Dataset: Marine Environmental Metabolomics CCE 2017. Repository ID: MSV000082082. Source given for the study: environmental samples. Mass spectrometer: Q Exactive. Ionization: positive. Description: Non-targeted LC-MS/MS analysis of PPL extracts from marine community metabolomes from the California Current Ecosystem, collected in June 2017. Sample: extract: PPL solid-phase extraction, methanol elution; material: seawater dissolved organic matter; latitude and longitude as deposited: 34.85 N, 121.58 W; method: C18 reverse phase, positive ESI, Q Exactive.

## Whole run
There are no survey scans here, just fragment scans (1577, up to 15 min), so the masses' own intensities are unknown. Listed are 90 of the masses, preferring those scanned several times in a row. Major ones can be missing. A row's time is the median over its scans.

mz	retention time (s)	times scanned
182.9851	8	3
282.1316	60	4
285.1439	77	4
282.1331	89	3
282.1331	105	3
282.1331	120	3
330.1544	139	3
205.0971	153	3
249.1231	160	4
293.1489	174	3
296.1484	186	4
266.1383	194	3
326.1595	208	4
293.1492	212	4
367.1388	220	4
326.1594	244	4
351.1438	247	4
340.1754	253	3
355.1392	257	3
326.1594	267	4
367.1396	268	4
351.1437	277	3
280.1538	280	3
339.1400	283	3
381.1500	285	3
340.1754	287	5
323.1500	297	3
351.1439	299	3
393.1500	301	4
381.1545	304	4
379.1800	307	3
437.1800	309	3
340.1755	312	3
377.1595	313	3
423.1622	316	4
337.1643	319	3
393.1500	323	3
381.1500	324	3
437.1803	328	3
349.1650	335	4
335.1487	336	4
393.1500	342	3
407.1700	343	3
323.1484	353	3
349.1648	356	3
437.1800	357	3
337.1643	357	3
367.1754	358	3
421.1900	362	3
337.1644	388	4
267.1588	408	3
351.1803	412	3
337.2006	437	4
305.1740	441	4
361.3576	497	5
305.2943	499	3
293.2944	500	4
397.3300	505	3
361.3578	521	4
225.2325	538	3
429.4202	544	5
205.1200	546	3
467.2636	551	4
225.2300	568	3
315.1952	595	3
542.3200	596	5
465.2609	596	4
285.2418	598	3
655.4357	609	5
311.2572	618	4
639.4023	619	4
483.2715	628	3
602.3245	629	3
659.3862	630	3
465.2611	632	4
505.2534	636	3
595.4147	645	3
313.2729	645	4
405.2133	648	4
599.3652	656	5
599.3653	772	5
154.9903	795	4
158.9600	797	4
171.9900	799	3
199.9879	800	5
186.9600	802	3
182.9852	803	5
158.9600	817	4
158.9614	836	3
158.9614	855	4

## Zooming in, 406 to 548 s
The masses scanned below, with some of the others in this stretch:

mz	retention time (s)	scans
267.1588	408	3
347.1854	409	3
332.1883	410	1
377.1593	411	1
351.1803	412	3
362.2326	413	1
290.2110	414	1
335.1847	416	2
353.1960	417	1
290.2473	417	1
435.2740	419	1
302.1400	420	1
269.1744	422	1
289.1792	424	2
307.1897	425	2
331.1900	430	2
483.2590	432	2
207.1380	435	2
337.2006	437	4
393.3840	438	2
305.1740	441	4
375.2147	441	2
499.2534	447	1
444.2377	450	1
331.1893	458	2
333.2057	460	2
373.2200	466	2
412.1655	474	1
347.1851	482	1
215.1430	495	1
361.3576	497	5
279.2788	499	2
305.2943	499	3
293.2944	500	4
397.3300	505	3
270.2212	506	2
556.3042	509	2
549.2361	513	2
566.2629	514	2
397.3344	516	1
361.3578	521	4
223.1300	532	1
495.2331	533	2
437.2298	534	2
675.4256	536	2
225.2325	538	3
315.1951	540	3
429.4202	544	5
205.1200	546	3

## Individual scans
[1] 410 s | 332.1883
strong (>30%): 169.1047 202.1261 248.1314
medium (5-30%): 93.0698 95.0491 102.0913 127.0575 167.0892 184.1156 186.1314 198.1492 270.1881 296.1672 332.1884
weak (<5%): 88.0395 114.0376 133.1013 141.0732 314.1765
Ion C16H30NO4S+, likely [M+H]+ of C16H29NO4S; structure open. (p = 0.90).
Peaks:
- 332.1884 C16H30NO4S+ (precursor)
- 296.1672 C16H26NO2S+
- 270.1881 C15H28NOS+
- 248.1314 C11H22NO3S+
- 202.1261 C10H20NOS+
- 198.1492 C11H20NO2+
- 186.1314 C10H20NS+
- 184.1156 C10H18NS+
- 169.1047 C10H17S+
- 167.0892 C10H15S+
- 141.0732 C8H13S+
- 127.0575 C7H11S+
- 114.0376 C5H8NS+
- 102.0913 C5H12NO+
- 95.0491 C6H7O+
- 93.0698 C7H9+
- 88.0395 C3H6NO2+

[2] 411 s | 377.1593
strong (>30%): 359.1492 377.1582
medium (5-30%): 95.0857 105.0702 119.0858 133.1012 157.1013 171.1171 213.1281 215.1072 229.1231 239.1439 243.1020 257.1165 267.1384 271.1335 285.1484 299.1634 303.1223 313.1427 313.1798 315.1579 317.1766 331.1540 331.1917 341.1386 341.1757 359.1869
Composition C20H25O7+; not identified further. (p = 1.00).
Peaks:
- 377.1582 C20H25O7+ (precursor)
- 359.1492 C20H23O6+
- 341.1386 C20H21O5+
- 331.1540 C19H23O5+
- 313.1427 C19H21O4+
- 303.1223 C17H19O5+
- 299.1634 C19H23O3+
- 285.1484 C18H21O3+
- 271.1335 C17H19O3+
- 267.1384 C18H19O2+
- 257.1165 C16H17O3+
- 243.1020 C15H15O3+
- 239.1439 C17H19O+
- 229.1231 C15H17O2+
- 215.1072 C14H15O2+
- 213.1281 C15H17O+
- 171.1171 C13H15+
- 119.0858 C9H11+
- 105.0702 C8H9+
- 95.0857 C7H11+

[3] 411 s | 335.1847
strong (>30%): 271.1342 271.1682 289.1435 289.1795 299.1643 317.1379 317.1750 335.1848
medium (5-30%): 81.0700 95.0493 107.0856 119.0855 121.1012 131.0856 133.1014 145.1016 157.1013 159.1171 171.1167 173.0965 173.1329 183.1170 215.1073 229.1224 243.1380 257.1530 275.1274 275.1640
Composition C19H27O5+; not identified further. (p = 1.00).
Peaks:
- 335.1848 C19H27O5+ (precursor)
- 317.1750 C19H25O4+
- 299.1643 C19H23O3+
- 289.1795 C18H25O3+
- 289.1435 C17H21O4+
- 275.1640 C17H23O3+
- 275.1274 C16H19O4+
- 257.1530 C17H21O2+
- 243.1380 C16H19O2+
- 229.1224 C15H17O2+
- 215.1073 C14H15O2+
- 183.1170 C14H15+
- 173.1329 C13H17+
- 173.0965 C12H13O+
- 171.1167 C13H15+
- 159.1171 C12H15+
- 131.0856 C10H11+
- 119.0855 C9H11+
- 107.0856 C8H11+
- 95.0493 C6H7O+
- 81.0700 C6H9+

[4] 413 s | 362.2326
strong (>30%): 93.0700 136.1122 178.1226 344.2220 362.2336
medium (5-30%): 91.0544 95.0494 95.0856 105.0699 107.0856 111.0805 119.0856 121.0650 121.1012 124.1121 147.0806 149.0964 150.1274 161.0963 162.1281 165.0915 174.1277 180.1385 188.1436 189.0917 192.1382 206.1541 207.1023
Ion C21H32NO4+, likely [M+H]+ of C21H31NO4; structure open. (p = 0.83).
Peaks:
- 362.2336 C21H32NO4+ (precursor)
- 344.2220 C21H30NO3+
- 207.1023 C12H15O3+
- 206.1541 C13H20NO+
- 192.1382 C12H18NO+
- 189.0917 C12H13O2+
- 188.1436 C13H18N+
- 180.1385 C11H18NO+
- 178.1226 C11H16NO+
- 174.1277 C12H16N+
- 165.0915 C10H13O2+
- 162.1281 C11H16N+
- 161.0963 C11H13O+
- 150.1274 C10H16N+
- 149.0964 C10H13O+
- 147.0806 C10H11O+
- 136.1122 C9H14N+
- 124.1121 C8H14N+
- 121.0650 C8H9O+
- 119.0856 C9H11+
- 111.0805 C7H11O+
- 107.0856 C8H11+
- 105.0699 C8H9+
- 95.0856 C7H11+
- 95.0494 C6H7O+
- 93.0700 C7H9+
- 91.0544 C7H7+

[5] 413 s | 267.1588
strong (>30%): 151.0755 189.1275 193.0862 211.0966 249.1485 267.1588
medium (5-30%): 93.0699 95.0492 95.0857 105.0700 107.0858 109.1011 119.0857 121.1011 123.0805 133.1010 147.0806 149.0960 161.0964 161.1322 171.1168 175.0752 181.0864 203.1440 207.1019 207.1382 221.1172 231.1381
Composition C15H23O4+; not identified further. (p = 1.00).
Peaks:
- 267.1588 C15H23O4+ (precursor)
- 249.1485 C15H21O3+
- 231.1381 C15H19O2+
- 221.1172 C13H17O3+
- 211.0966 C11H15O4+
- 207.1382 C13H19O2+
- 207.1019 C12H15O3+
- 203.1440 C14H19O+
- 193.0862 C11H13O3+
- 189.1275 C13H17O+
- 181.0864 C10H13O3+
- 171.1168 C13H15+
- 161.1322 C12H17+
- 161.0964 C11H13O+
- 151.0755 C9H11O2+
- 149.0960 C10H13O+
- 147.0806 C10H11O+
- 123.0805 C8H11O+
- 119.0857 C9H11+
- 109.1011 C8H13+
- 107.0858 C8H11+
- 105.0700 C8H9+
- 95.0857 C7H11+
- 95.0492 C6H7O+
- 93.0699 C7H9+

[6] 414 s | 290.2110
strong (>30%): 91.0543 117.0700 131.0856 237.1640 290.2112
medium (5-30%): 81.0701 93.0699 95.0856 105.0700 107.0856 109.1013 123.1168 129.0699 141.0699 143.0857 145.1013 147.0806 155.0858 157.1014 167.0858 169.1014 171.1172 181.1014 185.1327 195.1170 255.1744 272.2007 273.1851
Composition C18H28NO2+; not identified further. (p = 0.99).
Peaks:
- 290.2112 C18H28NO2+ (precursor)
- 273.1851 C18H25O2+
- 272.2007 C18H26NO+
- 255.1744 C18H23O+
- 237.1640 C18H21+
- 195.1170 C15H15+
- 185.1327 C14H17+
- 171.1172 C13H15+
- 155.0858 C12H11+
- 147.0806 C10H11O+
- 143.0857 C11H11+
- 141.0699 C11H9+
- 131.0856 C10H11+
- 129.0699 C10H9+
- 123.1168 C9H15+
- 117.0700 C9H9+
- 109.1013 C8H13+
- 107.0856 C8H11+
- 105.0700 C8H9+
- 95.0856 C7H11+
- 93.0699 C7H9+
- 91.0543 C7H7+
- 81.0701 C6H9+

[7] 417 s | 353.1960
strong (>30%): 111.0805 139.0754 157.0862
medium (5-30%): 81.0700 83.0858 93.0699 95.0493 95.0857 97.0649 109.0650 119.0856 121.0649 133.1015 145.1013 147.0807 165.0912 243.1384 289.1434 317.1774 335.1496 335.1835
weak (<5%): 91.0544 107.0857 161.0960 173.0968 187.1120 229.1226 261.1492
Composition C19H29O6+; not identified further. (p = 1.00).
Peaks:
- 289.1434 C17H21O4+
- 261.1492 C16H21O3+
- 243.1384 C16H19O2+
- 187.1120 C13H15O+
- 173.0968 C12H13O+
- 165.0912 C10H13O2+
- 161.0960 C11H13O+
- 147.0807 C10H11O+
- 139.0754 C8H11O2+
- 121.0649 C8H9O+
- 119.0856 C9H11+
- 111.0805 C7H11O+
- 109.0650 C7H9O+
- 107.0857 C8H11+
- 97.0649 C6H9O+
- 95.0857 C7H11+
- 95.0493 C6H7O+
- 93.0699 C7H9+
- 91.0544 C7H7+
- 83.0858 C6H11+
- 81.0700 C6H9+

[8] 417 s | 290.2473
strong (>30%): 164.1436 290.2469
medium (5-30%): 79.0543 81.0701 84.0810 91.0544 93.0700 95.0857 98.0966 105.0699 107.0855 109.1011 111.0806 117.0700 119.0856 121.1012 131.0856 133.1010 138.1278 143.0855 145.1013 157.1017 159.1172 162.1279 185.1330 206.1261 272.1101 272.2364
Composition C19H32NO+; not identified further. (p = 0.95).
Peaks:
- 290.2469 C19H32NO+ (precursor)
- 272.2364 C19H30N+
- 164.1436 C11H18N+
- 162.1279 C11H16N+
- 159.1172 C12H15+
- 143.0855 C11H11+
- 138.1278 C9H16N+
- 131.0856 C10H11+
- 119.0856 C9H11+
- 117.0700 C9H9+
- 111.0806 C7H11O+
- 109.1011 C8H13+
- 107.0855 C8H11+
- 105.0699 C8H9+
- 98.0966 C6H12N+
- 95.0857 C7H11+
- 93.0700 C7H9+
- 91.0544 C7H7+
- 84.0810 C5H10N+
- 81.0701 C6H9+
- 79.0543 C6H7+

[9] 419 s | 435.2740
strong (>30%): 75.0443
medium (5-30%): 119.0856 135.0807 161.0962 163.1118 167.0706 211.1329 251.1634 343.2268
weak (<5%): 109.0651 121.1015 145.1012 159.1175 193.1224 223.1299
Composition C25H39O6+; not identified further. (p = 0.94).
Peaks:
- 343.2268 C22H31O3+
- 251.1634 C15H23O3+
- 211.1329 C12H19O3+
- 193.1224 C12H17O2+
- 167.0706 C9H11O3+
- 163.1118 C11H15O+
- 161.0962 C11H13O+
- 159.1175 C12H15+
- 135.0807 C9H11O+
- 119.0856 C9H11+
- 109.0651 C7H9O+
- 75.0443 C3H7O2+

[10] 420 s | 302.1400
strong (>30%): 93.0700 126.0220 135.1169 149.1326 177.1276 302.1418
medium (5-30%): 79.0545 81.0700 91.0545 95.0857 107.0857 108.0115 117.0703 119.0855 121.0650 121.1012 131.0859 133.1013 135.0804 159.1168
Small ions: 159.1168 C12H15+, 149.1326 C11H17+, 135.1169 C10H15+, 135.0804 C9H11O+, 131.0859 C10H11+, 121.0650 C8H9O+, 119.0855 C9H11+, 117.0703 C9H9+, 107.0857 C8H11+, 95.0857 C7H11+, 93.0700 C7H9+, 91.0545 C7H7+, 81.0700 C6H9+, 79.0545 C6H7+.

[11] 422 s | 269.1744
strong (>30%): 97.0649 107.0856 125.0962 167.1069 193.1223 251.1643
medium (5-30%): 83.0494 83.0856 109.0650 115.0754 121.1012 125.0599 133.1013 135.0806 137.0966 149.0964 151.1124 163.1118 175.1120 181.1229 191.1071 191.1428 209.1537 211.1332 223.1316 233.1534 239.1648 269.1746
Composition C15H25O4+; not identified further. (p = 1.00).
Peaks:
- 269.1746 C15H25O4+ (precursor)
- 251.1643 C15H23O3+
- 239.1648 C14H23O3+
- 233.1534 C15H21O2+
- 211.1332 C12H19O3+
- 209.1537 C13H21O2+
- 193.1223 C12H17O2+
- 191.1428 C13H19O+
- 191.1071 C12H15O2+
- 181.1229 C11H17O2+
- 175.1120 C12H15O+
- 167.1069 C10H15O2+
- 163.1118 C11H15O+
- 151.1124 C10H15O+
- 149.0964 C10H13O+
- 137.0966 C9H13O+
- 135.0806 C9H11O+
- 125.0962 C8H13O+
- 125.0599 C7H9O2+
- 115.0754 C6H11O2+
- 109.0650 C7H9O+
- 107.0856 C8H11+
- 97.0649 C6H9O+
- 83.0856 C6H11+
- 83.0494 C5H7O+

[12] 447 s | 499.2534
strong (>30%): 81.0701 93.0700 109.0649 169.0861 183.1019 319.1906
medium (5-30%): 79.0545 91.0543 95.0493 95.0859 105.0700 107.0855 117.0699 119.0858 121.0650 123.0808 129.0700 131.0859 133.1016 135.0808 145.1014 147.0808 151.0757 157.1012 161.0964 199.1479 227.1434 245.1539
Tentatively COC(=O)CCC1C(OC(C)=O)CC(OC(C)=O)C1C=CC(CCCC(C)OC(C)=O)OC(C)=O or a related isomer (C25H38O10, [M+H]+). (p = 0.50).
Peaks:
- 319.1906 C19H27O4+
- 245.1539 C16H21O2+
- 227.1434 C16H19O+
- 199.1479 C15H19+
- 183.1019 C10H15O3+
- 169.0861 C9H13O3+
- 161.0964 C11H13O+
- 151.0757 C9H11O2+
- 147.0808 C10H11O+
- 135.0808 C9H11O+
- 131.0859 C10H11+
- 129.0700 C10H9+
- 123.0808 C8H11O+
- 121.0650 C8H9O+
- 119.0858 C9H11+
- 117.0699 C9H9+
- 109.0649 C7H9O+
- 107.0855 C8H11+
- 105.0700 C8H9+
- 95.0859 C7H11+
- 95.0493 C6H7O+
- 93.0700 C7H9+
- 91.0543 C7H7+
- 81.0701 C6H9+
- 79.0545 C6H7+

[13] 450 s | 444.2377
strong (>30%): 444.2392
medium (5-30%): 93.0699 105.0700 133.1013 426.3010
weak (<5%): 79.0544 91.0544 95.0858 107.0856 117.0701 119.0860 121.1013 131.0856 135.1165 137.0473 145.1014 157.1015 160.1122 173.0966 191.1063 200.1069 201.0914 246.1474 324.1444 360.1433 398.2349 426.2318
Ion C25H34NO6+, likely [M+H]+ of C25H33NO6; structure open. (p = 0.76).
Peaks:
- 444.2392 C25H34NO6+ (precursor)
- 360.1433 C19H22NO6+
- 324.1444 C16H22NO6+
- 201.0914 C13H13O2+
- 200.1069 C13H14NO+
- 191.1063 C12H15O2+
- 173.0966 C12H13O+
- 160.1122 C11H14N+
- 137.0473 C7H7NO2+•
- 135.1165 C10H15+
- 131.0856 C10H11+
- 119.0860 C9H11+
- 117.0701 C9H9+
- 107.0856 C8H11+
- 105.0700 C8H9+
- 95.0858 C7H11+
- 93.0699 C7H9+
- 91.0544 C7H7+
- 79.0544 C6H7+

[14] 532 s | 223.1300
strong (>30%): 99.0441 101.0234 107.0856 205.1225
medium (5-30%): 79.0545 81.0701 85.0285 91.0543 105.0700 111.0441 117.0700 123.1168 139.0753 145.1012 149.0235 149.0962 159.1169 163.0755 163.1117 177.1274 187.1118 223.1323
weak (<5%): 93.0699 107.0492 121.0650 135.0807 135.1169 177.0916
Composition C13H19O3+; not identified further. (p = 0.91).
Peaks:
- 223.1323 C13H19O3+ (precursor)
- 205.1225 C13H17O2+
- 187.1118 C13H15O+
- 177.1274 C12H17O+
- 177.0916 C11H13O2+
- 163.1117 C11H15O+
- 163.0755 C10H11O2+
- 159.1169 C12H15+
- 149.0962 C10H13O+
- 139.0753 C8H11O2+
- 135.1169 C10H15+
- 135.0807 C9H11O+
- 123.1168 C9H15+
- 121.0650 C8H9O+
- 117.0700 C9H9+
- 111.0441 C6H7O2+
- 107.0856 C8H11+
- 107.0492 C7H7O+
- 105.0700 C8H9+
- 101.0234 C4H5O3+
- 99.0441 C5H7O2+
- 93.0699 C7H9+
- 91.0543 C7H7+
- 85.0285 C4H5O2+
- 81.0701 C6H9+
- 79.0545 C6H7+

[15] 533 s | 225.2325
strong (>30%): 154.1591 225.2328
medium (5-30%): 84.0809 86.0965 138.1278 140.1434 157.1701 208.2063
Ion C14H29N2+, likely [M+H]+ of C14H28N2; structure open. (p = 0.96).
Peaks:
- 225.2328 C14H29N2+ (precursor)
- 208.2063 C14H26N+
- 157.1701 C9H21N2+
- 154.1591 C10H20N+
- 140.1434 C9H18N+
- 138.1278 C9H16N+
- 86.0965 C5H12N+
- 84.0809 C5H10N+

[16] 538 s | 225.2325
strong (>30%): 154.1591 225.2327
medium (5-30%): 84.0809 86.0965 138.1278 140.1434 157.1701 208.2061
Ion C14H29N2+, likely [M+H]+ of C14H28N2; structure open. (p = 0.96).
Peaks:
- 225.2327 C14H29N2+ (precursor)
- 208.2061 C14H26N+
- 157.1701 C9H21N2+
- 154.1591 C10H20N+
- 140.1434 C9H18N+
- 138.1278 C9H16N+
- 86.0965 C5H12N+
- 84.0809 C5H10N+

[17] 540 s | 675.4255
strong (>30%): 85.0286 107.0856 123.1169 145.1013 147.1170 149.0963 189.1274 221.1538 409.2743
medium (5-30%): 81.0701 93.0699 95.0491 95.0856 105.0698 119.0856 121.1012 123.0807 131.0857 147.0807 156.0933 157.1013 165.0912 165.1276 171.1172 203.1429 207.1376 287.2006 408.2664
Candidate ion formulas, none certain: C42H59O7+ 0.69. If right, neutral C42H58O7, [M+H]+. Assuming C42H59O7+: fragments: 409.2743 C27H37O3+, 287.2006 C19H27O2+, 221.1538 C14H21O2+, 207.1376 C13H19O2+, 203.1429 C14H19O+, 189.1274 C13H17O+, 171.1172 C13H15+, 165.1276 C11H17O+, 165.0912 C10H13O2+, 149.0963 C10H13O+, 147.1170 C11H15+, 147.0807 C10H11O+, 131.0857 C10H11+, 123.1169 C9H15+, 123.0807 C8H11O+, 119.0856 C9H11+, 107.0856 C8H11+, 105.0698 C8H9+, 95.0856 C7H11+, 95.0491 C6H7O+, 93.0699 C7H9+, 85.0286 C4H5O2+, 81.0701 C6H9+.

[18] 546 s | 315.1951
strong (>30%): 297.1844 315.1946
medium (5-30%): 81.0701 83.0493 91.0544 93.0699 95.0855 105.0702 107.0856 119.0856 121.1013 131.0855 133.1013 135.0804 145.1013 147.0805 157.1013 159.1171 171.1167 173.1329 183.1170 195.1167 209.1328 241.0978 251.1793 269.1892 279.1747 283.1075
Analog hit: 3,8,12,16-tetramethyl-7,18-dioxatricyclo[13.3.0.06,8]octadeca-2,11,15-trien-17-one | CC1=CCCC2(C)OC2CCC(C)=CC2OC(=O)C(C)=C2CC1 | [M+H]+ | delta -2.0157 | -H2. Likely C20H26O3, observed as [M+H]+. The scaffold is a hypothesis.
Peaks:
- 315.1946 C20H27O3+ (precursor)
- 297.1844 C20H25O2+
- 279.1747 C20H23O+
- 269.1892 C19H25O+
- 251.1793 C19H23+
- 209.1328 C16H17+
- 195.1167 C15H15+
- 183.1170 C14H15+
- 173.1329 C13H17+
- 171.1167 C13H15+
- 159.1171 C12H15+
- 147.0805 C10H11O+
- 135.0804 C9H11O+
- 131.0855 C10H11+
- 119.0856 C9H11+
- 107.0856 C8H11+
- 105.0702 C8H9+
- 95.0855 C7H11+
- 93.0699 C7H9+
- 91.0544 C7H7+
- 83.0493 C5H7O+
- 81.0701 C6H9+

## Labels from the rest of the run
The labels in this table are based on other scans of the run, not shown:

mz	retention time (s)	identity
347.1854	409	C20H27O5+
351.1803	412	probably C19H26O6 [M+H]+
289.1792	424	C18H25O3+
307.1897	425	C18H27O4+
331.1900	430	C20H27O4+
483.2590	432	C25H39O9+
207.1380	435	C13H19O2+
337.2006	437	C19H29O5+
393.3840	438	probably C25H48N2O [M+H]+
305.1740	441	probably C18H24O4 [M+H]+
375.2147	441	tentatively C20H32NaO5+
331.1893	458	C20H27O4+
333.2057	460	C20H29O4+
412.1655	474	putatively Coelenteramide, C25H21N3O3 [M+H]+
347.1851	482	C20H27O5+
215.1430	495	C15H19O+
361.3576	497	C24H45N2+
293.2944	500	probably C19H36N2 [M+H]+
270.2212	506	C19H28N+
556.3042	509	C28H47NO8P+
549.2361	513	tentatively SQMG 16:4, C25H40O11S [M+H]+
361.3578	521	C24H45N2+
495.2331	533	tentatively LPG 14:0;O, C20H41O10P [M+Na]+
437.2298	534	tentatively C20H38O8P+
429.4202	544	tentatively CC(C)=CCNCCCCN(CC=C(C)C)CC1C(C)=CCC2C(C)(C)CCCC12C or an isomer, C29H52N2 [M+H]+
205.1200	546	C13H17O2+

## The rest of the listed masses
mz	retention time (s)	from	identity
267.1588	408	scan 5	C15H23O4+
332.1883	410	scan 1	probably C16H29NO4S [M+H]+
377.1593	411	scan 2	C20H25O7+
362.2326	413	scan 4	probably C21H31NO4 [M+H]+
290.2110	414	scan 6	C18H28NO2+
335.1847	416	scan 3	C19H27O5+
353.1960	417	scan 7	C19H29O6+
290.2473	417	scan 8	C19H32NO+
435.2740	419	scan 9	C25H39O6+
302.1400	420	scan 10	unassigned
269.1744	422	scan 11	C15H25O4+
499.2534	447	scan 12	tentatively COC(=O)CCC1C(OC(C)=O)CC(OC(C)=O)C1C=CC(CCCC(C)OC(C)=O)OC(C)=O or an isomer, C25H38O10 [M+H]+
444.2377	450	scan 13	probably C25H33NO6 [M+H]+
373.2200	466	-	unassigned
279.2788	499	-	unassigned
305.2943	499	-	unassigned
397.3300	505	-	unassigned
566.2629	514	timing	probably [M+NH4]+ of the molecule that gives 549.2361 (tentatively SQMG 16:4)
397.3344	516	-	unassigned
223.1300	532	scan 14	C13H19O3+
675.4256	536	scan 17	unassigned
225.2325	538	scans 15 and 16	probably C14H28N2 [M+H]+
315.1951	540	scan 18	probably C20H26O3 [M+H]+

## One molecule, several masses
- At 513 s, 2 masses probably come from one molecule, tentatively SQMG 16:4 (C25H40O11S): 549.2361 [M+H]+ and 566.2629 [M+NH4]+.